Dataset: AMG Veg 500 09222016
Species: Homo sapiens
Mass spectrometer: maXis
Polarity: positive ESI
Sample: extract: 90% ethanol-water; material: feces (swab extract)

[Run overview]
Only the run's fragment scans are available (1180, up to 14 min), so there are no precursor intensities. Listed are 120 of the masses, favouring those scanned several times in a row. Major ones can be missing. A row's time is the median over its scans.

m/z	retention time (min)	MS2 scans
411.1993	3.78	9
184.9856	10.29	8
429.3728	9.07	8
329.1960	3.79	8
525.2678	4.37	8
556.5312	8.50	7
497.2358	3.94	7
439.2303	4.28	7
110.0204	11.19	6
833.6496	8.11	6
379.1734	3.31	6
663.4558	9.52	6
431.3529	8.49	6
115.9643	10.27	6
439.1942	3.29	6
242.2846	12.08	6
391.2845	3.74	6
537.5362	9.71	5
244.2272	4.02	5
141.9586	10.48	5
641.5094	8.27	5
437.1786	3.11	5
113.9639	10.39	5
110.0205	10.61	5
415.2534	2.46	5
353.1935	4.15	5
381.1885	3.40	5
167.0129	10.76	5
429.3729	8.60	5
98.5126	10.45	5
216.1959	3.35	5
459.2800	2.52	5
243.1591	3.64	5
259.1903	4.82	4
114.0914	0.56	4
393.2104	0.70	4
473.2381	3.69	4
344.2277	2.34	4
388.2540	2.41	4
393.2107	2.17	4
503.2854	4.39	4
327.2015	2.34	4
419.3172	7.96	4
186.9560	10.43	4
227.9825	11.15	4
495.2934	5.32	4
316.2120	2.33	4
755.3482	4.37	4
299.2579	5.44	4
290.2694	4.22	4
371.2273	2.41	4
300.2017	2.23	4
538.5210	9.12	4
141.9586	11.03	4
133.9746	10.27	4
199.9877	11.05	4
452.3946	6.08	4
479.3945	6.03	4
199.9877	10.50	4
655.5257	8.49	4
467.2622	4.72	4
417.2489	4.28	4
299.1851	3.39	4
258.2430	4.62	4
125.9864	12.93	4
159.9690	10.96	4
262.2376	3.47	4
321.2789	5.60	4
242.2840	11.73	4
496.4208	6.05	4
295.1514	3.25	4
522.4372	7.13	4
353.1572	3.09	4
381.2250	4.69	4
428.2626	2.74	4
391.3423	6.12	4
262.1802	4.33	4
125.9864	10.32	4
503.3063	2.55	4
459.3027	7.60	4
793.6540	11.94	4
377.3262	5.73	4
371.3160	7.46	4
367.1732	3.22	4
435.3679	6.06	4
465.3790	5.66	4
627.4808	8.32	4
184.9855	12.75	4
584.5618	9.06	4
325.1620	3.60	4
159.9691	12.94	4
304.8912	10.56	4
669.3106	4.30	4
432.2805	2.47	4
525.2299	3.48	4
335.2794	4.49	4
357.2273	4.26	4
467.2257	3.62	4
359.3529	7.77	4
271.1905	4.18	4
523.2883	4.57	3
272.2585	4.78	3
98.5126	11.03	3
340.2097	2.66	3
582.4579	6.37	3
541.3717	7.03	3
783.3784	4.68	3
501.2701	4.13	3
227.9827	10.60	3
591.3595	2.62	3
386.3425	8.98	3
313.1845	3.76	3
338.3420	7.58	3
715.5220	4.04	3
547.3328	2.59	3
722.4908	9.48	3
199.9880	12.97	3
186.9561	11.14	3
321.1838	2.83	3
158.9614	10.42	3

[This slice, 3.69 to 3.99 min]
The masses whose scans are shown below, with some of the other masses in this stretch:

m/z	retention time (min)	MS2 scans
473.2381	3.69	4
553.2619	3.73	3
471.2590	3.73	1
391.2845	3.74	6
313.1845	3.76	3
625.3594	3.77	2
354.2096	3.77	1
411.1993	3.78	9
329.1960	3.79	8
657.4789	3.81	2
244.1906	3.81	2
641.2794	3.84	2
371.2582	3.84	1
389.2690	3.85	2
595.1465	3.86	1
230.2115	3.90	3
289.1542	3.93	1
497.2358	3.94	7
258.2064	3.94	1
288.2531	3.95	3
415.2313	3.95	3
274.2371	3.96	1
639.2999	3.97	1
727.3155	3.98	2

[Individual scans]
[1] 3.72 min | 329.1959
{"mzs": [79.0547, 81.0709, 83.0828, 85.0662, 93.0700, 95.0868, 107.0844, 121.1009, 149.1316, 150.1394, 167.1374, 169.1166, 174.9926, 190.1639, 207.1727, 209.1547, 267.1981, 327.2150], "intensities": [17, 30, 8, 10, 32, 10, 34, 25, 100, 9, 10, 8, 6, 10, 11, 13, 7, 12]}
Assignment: Ion C17H29O6+, likely [M+H]+ of C17H28O6; structure open. Class: Carboxylic acids and derivatives. This scan alone may not settle the call.
Fragment ions: 79.0547 C6H7+; 81.0709 C6H9+; 93.0700 C7H9+; 121.1009 C9H13+; 149.1316 C11H17+; 209.1547 C13H21O2+

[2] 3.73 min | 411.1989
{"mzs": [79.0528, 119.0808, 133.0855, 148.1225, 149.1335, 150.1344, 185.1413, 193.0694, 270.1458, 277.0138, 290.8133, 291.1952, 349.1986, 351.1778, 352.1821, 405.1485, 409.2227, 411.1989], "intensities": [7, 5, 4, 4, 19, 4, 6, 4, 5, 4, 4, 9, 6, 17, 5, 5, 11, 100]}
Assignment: Ion formula probably C19H32NaO8+.

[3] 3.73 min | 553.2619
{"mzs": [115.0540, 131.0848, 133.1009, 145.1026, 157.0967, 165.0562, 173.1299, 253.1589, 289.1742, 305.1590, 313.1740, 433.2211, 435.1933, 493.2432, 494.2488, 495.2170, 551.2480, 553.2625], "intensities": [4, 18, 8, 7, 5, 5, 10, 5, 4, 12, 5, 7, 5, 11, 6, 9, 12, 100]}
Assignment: Ion formula C26H42NaO11+; adduct and structure open. This scan alone may not settle the call.

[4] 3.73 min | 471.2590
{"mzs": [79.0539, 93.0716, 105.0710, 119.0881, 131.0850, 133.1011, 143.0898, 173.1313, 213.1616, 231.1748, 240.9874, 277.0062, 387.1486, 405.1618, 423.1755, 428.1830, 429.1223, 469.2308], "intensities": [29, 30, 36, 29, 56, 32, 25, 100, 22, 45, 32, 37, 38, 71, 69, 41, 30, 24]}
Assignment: Ion formula probably C24H39O9+. Some main peaks are unassigned, so the spectrum may be mixed.

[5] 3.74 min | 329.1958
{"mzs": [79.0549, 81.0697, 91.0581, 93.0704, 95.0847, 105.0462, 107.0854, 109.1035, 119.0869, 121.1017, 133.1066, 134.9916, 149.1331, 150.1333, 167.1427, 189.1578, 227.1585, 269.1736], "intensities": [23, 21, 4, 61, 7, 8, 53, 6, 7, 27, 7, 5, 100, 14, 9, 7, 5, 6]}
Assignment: Ion C17H29O6+, likely [M+H]+ of C17H28O6; structure open. Class: Carboxylic acids and derivatives.
Fragment ions: 79.0549 C6H7+; 81.0697 C6H9+; 93.0704 C7H9+; 95.0847 C7H11+; 107.0854 C8H11+; 121.1017 C9H13+; 134.9916 C3H3O6+; 149.1331 C11H17+; 167.1427 C11H19O+; 269.1736 C15H25O4+

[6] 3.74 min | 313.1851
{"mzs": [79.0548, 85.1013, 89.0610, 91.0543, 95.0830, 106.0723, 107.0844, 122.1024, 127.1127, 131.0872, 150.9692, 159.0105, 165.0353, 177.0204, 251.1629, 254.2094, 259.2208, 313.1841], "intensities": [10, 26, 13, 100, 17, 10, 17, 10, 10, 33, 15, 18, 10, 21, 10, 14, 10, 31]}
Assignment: By mass alone: 127.1127 C8H15O+, 91.0543 C7H7+, 85.1013 C6H13+, 79.0548 C6H7+.

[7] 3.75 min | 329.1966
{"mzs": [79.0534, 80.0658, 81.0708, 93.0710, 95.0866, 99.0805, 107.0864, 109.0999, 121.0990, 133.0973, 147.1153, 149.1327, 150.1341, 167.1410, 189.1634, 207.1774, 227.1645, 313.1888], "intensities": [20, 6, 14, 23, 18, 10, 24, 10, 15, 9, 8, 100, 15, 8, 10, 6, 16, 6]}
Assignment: Ion C17H29O6+, likely [M+H]+ of C17H28O6; structure open.
Fragment ions: 79.0534 C6H7+; 81.0708 C6H9+; 95.0866 C7H11+; 99.0805 C6H11O+; 107.0864 C8H11+; 149.1327 C11H17+; 189.1634 C14H21+; 227.1645 C13H23O3+

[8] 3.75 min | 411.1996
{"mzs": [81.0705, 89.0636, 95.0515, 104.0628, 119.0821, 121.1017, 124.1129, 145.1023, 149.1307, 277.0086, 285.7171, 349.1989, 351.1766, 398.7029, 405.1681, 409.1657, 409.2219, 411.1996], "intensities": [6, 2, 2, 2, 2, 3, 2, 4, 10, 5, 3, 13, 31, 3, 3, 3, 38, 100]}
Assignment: Ion C19H32NaO8+, likely [M+Na]+ of C19H32O8; structure open.
Fragment ions: 81.0705 C6H9+; 121.1017 C9H13+; 349.1989 C18H30NaO5+; 351.1766 C17H28NaO6+; 411.1996 C19H32NaO8+ precursor

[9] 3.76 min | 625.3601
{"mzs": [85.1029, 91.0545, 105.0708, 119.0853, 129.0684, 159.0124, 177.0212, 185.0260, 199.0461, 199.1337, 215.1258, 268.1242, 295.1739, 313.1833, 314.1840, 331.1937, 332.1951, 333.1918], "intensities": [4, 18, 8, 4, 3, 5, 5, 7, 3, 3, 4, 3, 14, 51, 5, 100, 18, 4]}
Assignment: Ion formula probably C34H57O6S2+.
Fragment ions: 91.0545 C7H7+; 105.0708 C8H9+; 177.0212 C6H9O4S+; 185.0260 C8H9O3S+; 295.1739 C17H27O2S+; 313.1833 C17H29O3S+; 331.1937 C17H31O4S+; 333.1918 C17H33O2S2+

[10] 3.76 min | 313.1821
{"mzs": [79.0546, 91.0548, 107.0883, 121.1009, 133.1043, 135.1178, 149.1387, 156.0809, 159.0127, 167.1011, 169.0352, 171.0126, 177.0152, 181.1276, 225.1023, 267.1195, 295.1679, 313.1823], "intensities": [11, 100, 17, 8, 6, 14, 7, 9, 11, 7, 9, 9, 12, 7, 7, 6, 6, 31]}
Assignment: By mass alone: 135.1178 C10H15+, 121.1009 C9H13+, 91.0548 C7H7+, 79.0546 C6H7+. Ranked ion formulas (unconfirmed): C17H29O3S+ 0.12.

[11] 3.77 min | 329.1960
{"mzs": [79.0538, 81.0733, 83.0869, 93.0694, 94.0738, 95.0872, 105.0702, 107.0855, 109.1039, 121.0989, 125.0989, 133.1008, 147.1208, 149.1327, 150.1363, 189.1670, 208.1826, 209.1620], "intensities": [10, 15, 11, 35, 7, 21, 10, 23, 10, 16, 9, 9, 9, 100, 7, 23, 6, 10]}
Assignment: Ion C17H29O6+, likely [M+H]+ of C17H28O6; structure open. This scan alone may not settle the call.
Fragment ions: 79.0538 C6H7+; 93.0694 C7H9+; 105.0702 C8H9+; 107.0855 C8H11+; 133.1008 C10H13+; 149.1327 C11H17+

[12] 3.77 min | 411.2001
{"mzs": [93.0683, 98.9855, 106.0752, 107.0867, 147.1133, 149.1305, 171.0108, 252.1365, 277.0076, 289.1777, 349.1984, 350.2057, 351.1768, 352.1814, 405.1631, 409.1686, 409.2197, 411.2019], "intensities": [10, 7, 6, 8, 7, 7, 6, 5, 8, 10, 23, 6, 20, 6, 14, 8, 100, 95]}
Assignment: Ion formula C19H32NaO8+; adduct and structure open. This scan alone may not settle the call.

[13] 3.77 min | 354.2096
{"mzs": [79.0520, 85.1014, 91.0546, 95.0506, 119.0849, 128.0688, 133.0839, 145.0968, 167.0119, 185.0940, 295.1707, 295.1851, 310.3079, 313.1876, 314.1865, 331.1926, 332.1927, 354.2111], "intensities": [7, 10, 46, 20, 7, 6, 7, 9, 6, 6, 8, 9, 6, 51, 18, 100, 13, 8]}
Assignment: By mass alone: 145.0968 C6H13N2O2+, 119.0849 C9H11+, 91.0546 C7H7+, 85.1014 C6H13+.

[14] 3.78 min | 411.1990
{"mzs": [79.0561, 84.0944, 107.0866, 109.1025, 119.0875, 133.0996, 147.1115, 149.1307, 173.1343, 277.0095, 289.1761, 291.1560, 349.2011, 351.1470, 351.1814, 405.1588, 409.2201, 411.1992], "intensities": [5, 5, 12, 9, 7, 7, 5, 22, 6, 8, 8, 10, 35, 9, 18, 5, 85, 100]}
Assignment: Ion formula C19H32NaO8+; adduct and structure open. This scan alone may not settle the call.

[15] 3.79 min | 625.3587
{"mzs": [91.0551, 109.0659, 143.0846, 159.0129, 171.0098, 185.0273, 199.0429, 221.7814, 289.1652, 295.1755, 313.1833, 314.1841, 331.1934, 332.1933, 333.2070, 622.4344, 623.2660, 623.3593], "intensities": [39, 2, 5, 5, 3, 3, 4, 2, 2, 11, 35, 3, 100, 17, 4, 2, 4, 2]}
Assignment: Ion formula probably C34H57O6S2+. Class: Benzene and substituted derivatives.
Fragment ions: 91.0551 C7H7+; 295.1755 C14H31O2S2+; 313.1833 C17H29O3S+; 331.1934 C17H31O4S+

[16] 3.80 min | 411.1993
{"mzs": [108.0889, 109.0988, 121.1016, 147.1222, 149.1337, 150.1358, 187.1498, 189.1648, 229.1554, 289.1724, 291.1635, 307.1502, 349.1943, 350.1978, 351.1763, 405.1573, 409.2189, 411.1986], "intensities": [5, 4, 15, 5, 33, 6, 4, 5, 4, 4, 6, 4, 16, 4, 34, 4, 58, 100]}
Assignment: Ion formula C19H32NaO8+; adduct and structure open. This scan alone may not settle the call.

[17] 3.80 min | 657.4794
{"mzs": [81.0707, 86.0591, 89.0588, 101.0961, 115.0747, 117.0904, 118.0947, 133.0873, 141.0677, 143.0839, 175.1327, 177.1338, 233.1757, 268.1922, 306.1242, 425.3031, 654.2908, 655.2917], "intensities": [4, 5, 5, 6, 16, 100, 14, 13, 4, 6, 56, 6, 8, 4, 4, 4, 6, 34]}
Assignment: Likely PPG (11), CC(O)COC(C)COC(C)COC(C)COC(C)COC(C)COC(C)COC(C)COC(C)COC(C)COC(C)CO (C33H68O12, [M+H]+).
Fragment ions: 81.0707 C6H9+; 89.0588 C4H9O2+ (*COC(C)CO); 101.0961 C6H13O+; 115.0747 C6H11O2+; 117.0904 C6H13O2+; 175.1327 C9H19O3+; 233.1757 C12H25O4+
Chance of each structure for C33H68O12 [M+H]+: 83% PPG (11), CC(O)COC(C)COC(C)COC(C)COC(C)COC(C)COC(C)COC(C)COC(C)COC(C)COC(C)CO; 17% something else

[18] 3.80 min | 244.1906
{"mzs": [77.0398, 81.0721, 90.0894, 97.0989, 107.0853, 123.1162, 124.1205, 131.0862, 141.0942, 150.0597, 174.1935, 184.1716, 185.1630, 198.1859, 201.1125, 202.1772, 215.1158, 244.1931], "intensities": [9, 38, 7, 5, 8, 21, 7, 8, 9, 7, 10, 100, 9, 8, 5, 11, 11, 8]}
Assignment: Ion formula probably C13H26NO3+. Some main peaks are unassigned, so the spectrum may be mixed.

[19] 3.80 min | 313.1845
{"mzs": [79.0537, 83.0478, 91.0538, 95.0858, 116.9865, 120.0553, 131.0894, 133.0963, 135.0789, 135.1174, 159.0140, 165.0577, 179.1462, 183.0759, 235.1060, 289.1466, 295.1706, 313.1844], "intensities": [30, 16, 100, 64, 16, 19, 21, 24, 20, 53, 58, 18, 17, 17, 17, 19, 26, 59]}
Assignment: By mass alone: 135.1174 C10H15+, 95.0858 C7H11+, 91.0538 C7H7+, 79.0537 C6H7+.

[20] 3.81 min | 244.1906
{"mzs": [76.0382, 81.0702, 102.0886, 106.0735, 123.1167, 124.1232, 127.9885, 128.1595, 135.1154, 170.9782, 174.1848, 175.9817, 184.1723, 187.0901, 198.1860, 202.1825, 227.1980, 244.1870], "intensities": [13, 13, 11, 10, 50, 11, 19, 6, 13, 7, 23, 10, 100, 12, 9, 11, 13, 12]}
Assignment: Ion formula C13H26NO3+; adduct and structure open.

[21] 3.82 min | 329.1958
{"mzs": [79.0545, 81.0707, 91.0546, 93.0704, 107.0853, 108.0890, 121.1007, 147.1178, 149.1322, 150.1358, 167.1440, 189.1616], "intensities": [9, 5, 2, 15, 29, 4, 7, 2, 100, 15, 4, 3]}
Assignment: Ion C17H29O6+, likely [M+H]+ of C17H28O6; structure open.
Fragment ions: 79.0545 C6H7+; 81.0707 C6H9+; 93.0704 C7H9+; 107.0853 C8H11+; 121.1007 C9H13+; 149.1322 C11H17+

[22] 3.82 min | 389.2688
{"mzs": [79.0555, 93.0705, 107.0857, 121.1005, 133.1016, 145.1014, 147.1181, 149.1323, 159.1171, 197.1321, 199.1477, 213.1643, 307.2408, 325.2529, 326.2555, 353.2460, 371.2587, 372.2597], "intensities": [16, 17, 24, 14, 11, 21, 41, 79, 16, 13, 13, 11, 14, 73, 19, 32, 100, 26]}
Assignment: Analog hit: Gitoxigenin | CC12CCC(O)CC1CCC1C2CCC2(C)C(C3=CC(=O)OC3)C(O)CC12O | [M+H-H2O]+ | delta +16.0313 | +CH4. That gives C24H37O4+. Treat the relationship as a lead only.
Fragment ions: 93.0705 C7H9+; 107.0857 C8H11+; 121.1005 C9H13+; 133.1016 C10H13+; 145.1014 C11H13+; 149.1323 C11H17+; 159.1171 C12H15+; 197.1321 C15H17+; 199.1477 C15H19+; 213.1643 C16H21+; 307.2408 C23H31+; 325.2529 C23H33O+; 353.2460 C24H33O2+; 371.2587 C24H35O3+

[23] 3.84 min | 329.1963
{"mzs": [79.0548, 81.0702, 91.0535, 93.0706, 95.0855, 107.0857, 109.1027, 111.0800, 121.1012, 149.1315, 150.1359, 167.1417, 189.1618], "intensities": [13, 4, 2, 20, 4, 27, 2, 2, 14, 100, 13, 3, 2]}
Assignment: Ion formula C17H29O6+; adduct and structure open. This scan alone may not settle the call.

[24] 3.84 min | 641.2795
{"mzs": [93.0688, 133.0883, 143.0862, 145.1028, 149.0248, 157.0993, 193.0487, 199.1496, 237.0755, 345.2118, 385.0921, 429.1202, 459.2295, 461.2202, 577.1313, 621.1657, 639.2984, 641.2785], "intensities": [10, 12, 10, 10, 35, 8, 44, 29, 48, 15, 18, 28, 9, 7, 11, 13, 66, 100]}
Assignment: By mass alone: 143.0862 C11H11+.

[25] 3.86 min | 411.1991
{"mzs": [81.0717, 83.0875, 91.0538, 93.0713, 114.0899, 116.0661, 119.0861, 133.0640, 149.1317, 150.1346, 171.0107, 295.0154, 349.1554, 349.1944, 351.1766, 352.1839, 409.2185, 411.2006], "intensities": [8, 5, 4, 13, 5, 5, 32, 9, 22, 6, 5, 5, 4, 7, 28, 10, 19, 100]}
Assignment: Ion formula probably C19H32NaO8+.
Fragment ions: 91.0538 C7H7+; 119.0861 C9H11+; 133.0640 C9H9O+; 149.1317 C11H17+; 351.1766 C17H28NaO6+; 411.2006 C19H32NaO8+ precursor

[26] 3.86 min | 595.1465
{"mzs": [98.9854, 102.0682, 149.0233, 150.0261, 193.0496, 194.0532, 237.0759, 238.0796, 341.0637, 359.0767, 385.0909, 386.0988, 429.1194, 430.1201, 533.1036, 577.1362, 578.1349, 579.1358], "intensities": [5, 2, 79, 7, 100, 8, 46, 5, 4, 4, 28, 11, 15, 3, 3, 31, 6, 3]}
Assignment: Tentatively O=C(O)c1ccc(C(=O)OCCOC(=O)c2ccc(C(=O)OCCOC(=O)c3ccc(C(=O)OCCO)cc3)cc2)cc1 (C30H26O13, [M+H]+).
Fragment ions: 149.0233 C8H5O3+; 193.0496 C10H9O4+; 237.0759 C12H13O5+; 359.0767 C18H15O8+; 385.0909 C20H17O8+; 386.0988 C20H18O8+•; 429.1194 C22H21O9+; 577.1362 C30H25O12+
Chance of each structure for C30H26O13 [M+H]+: 60% O=C(O)c1ccc(C(=O)OCCOC(=O)c2ccc(C(=O)OCCOC(=O)c3ccc(C(=O)OCCO)cc3)cc2)cc1; 40% something else

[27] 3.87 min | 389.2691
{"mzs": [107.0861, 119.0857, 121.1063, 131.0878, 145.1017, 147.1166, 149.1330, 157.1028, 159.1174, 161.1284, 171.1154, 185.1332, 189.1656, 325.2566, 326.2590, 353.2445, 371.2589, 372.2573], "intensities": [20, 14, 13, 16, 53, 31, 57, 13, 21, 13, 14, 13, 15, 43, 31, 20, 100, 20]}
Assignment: Ion C24H37O4+, likely [M+H]+ of C24H36O4; structure open. Class: Steroids and steroid derivatives.
Fragment ions: 107.0861 C8H11+; 119.0857 C9H11+; 145.1017 C11H13+; 147.1166 C11H15+; 149.1330 C11H17+; 159.1174 C12H15+; 185.1332 C14H17+; 326.2590 C23H34O+•; 371.2589 C24H35O3+

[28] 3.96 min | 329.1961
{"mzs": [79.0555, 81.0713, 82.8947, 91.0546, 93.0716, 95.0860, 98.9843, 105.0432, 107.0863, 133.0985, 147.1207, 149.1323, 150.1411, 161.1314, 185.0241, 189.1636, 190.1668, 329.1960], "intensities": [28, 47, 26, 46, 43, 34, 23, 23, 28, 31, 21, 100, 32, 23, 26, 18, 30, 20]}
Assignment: Ion formula probably C17H29O6+.

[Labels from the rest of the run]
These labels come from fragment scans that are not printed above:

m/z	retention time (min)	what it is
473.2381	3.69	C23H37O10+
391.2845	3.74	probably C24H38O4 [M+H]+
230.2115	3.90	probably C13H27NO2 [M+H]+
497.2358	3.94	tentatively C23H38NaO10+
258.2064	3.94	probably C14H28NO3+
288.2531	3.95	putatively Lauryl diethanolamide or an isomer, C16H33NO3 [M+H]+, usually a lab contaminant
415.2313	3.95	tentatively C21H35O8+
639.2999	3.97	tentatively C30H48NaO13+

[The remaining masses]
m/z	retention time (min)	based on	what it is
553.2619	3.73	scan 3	probably C26H42NaO11+
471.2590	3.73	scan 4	tentatively C24H39O9+ (the spectrum may be mixed)
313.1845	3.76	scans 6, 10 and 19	unlabelled
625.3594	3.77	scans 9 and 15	tentatively C34H57O6S2+
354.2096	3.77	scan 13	unlabelled
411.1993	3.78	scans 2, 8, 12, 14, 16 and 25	probably C19H32O8 [M+Na]+
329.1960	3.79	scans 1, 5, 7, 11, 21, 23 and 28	probably C17H28O6 [M+H]+
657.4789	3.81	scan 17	likely PPG (11), C33H68O12 [M+H]+, usually a lab contaminant
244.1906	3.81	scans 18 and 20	tentatively C13H26NO3+ (the spectrum may be mixed)
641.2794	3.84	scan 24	unlabelled
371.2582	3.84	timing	probably [M+H-H2O]+ of the molecule that gives 389.2690 (C24H36O4)
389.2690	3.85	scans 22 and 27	probably C24H36O4 [M+H]+
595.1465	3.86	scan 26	tentatively O=C(O)c1ccc(C(=O)OCCOC(=O)c2ccc(C(=O)OCCOC(=O)c3ccc(C(=O)OCCO)cc3)cc2)cc1, C30H26O13 [M+H]+, usually a lab contaminant
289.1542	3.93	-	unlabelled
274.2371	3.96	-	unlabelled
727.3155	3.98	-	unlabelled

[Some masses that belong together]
- At 3.85 min, 2 masses probably come from one molecule, C24H36O4: 389.2690 [M+H]+ and 371.2582 [M+H-H2O]+.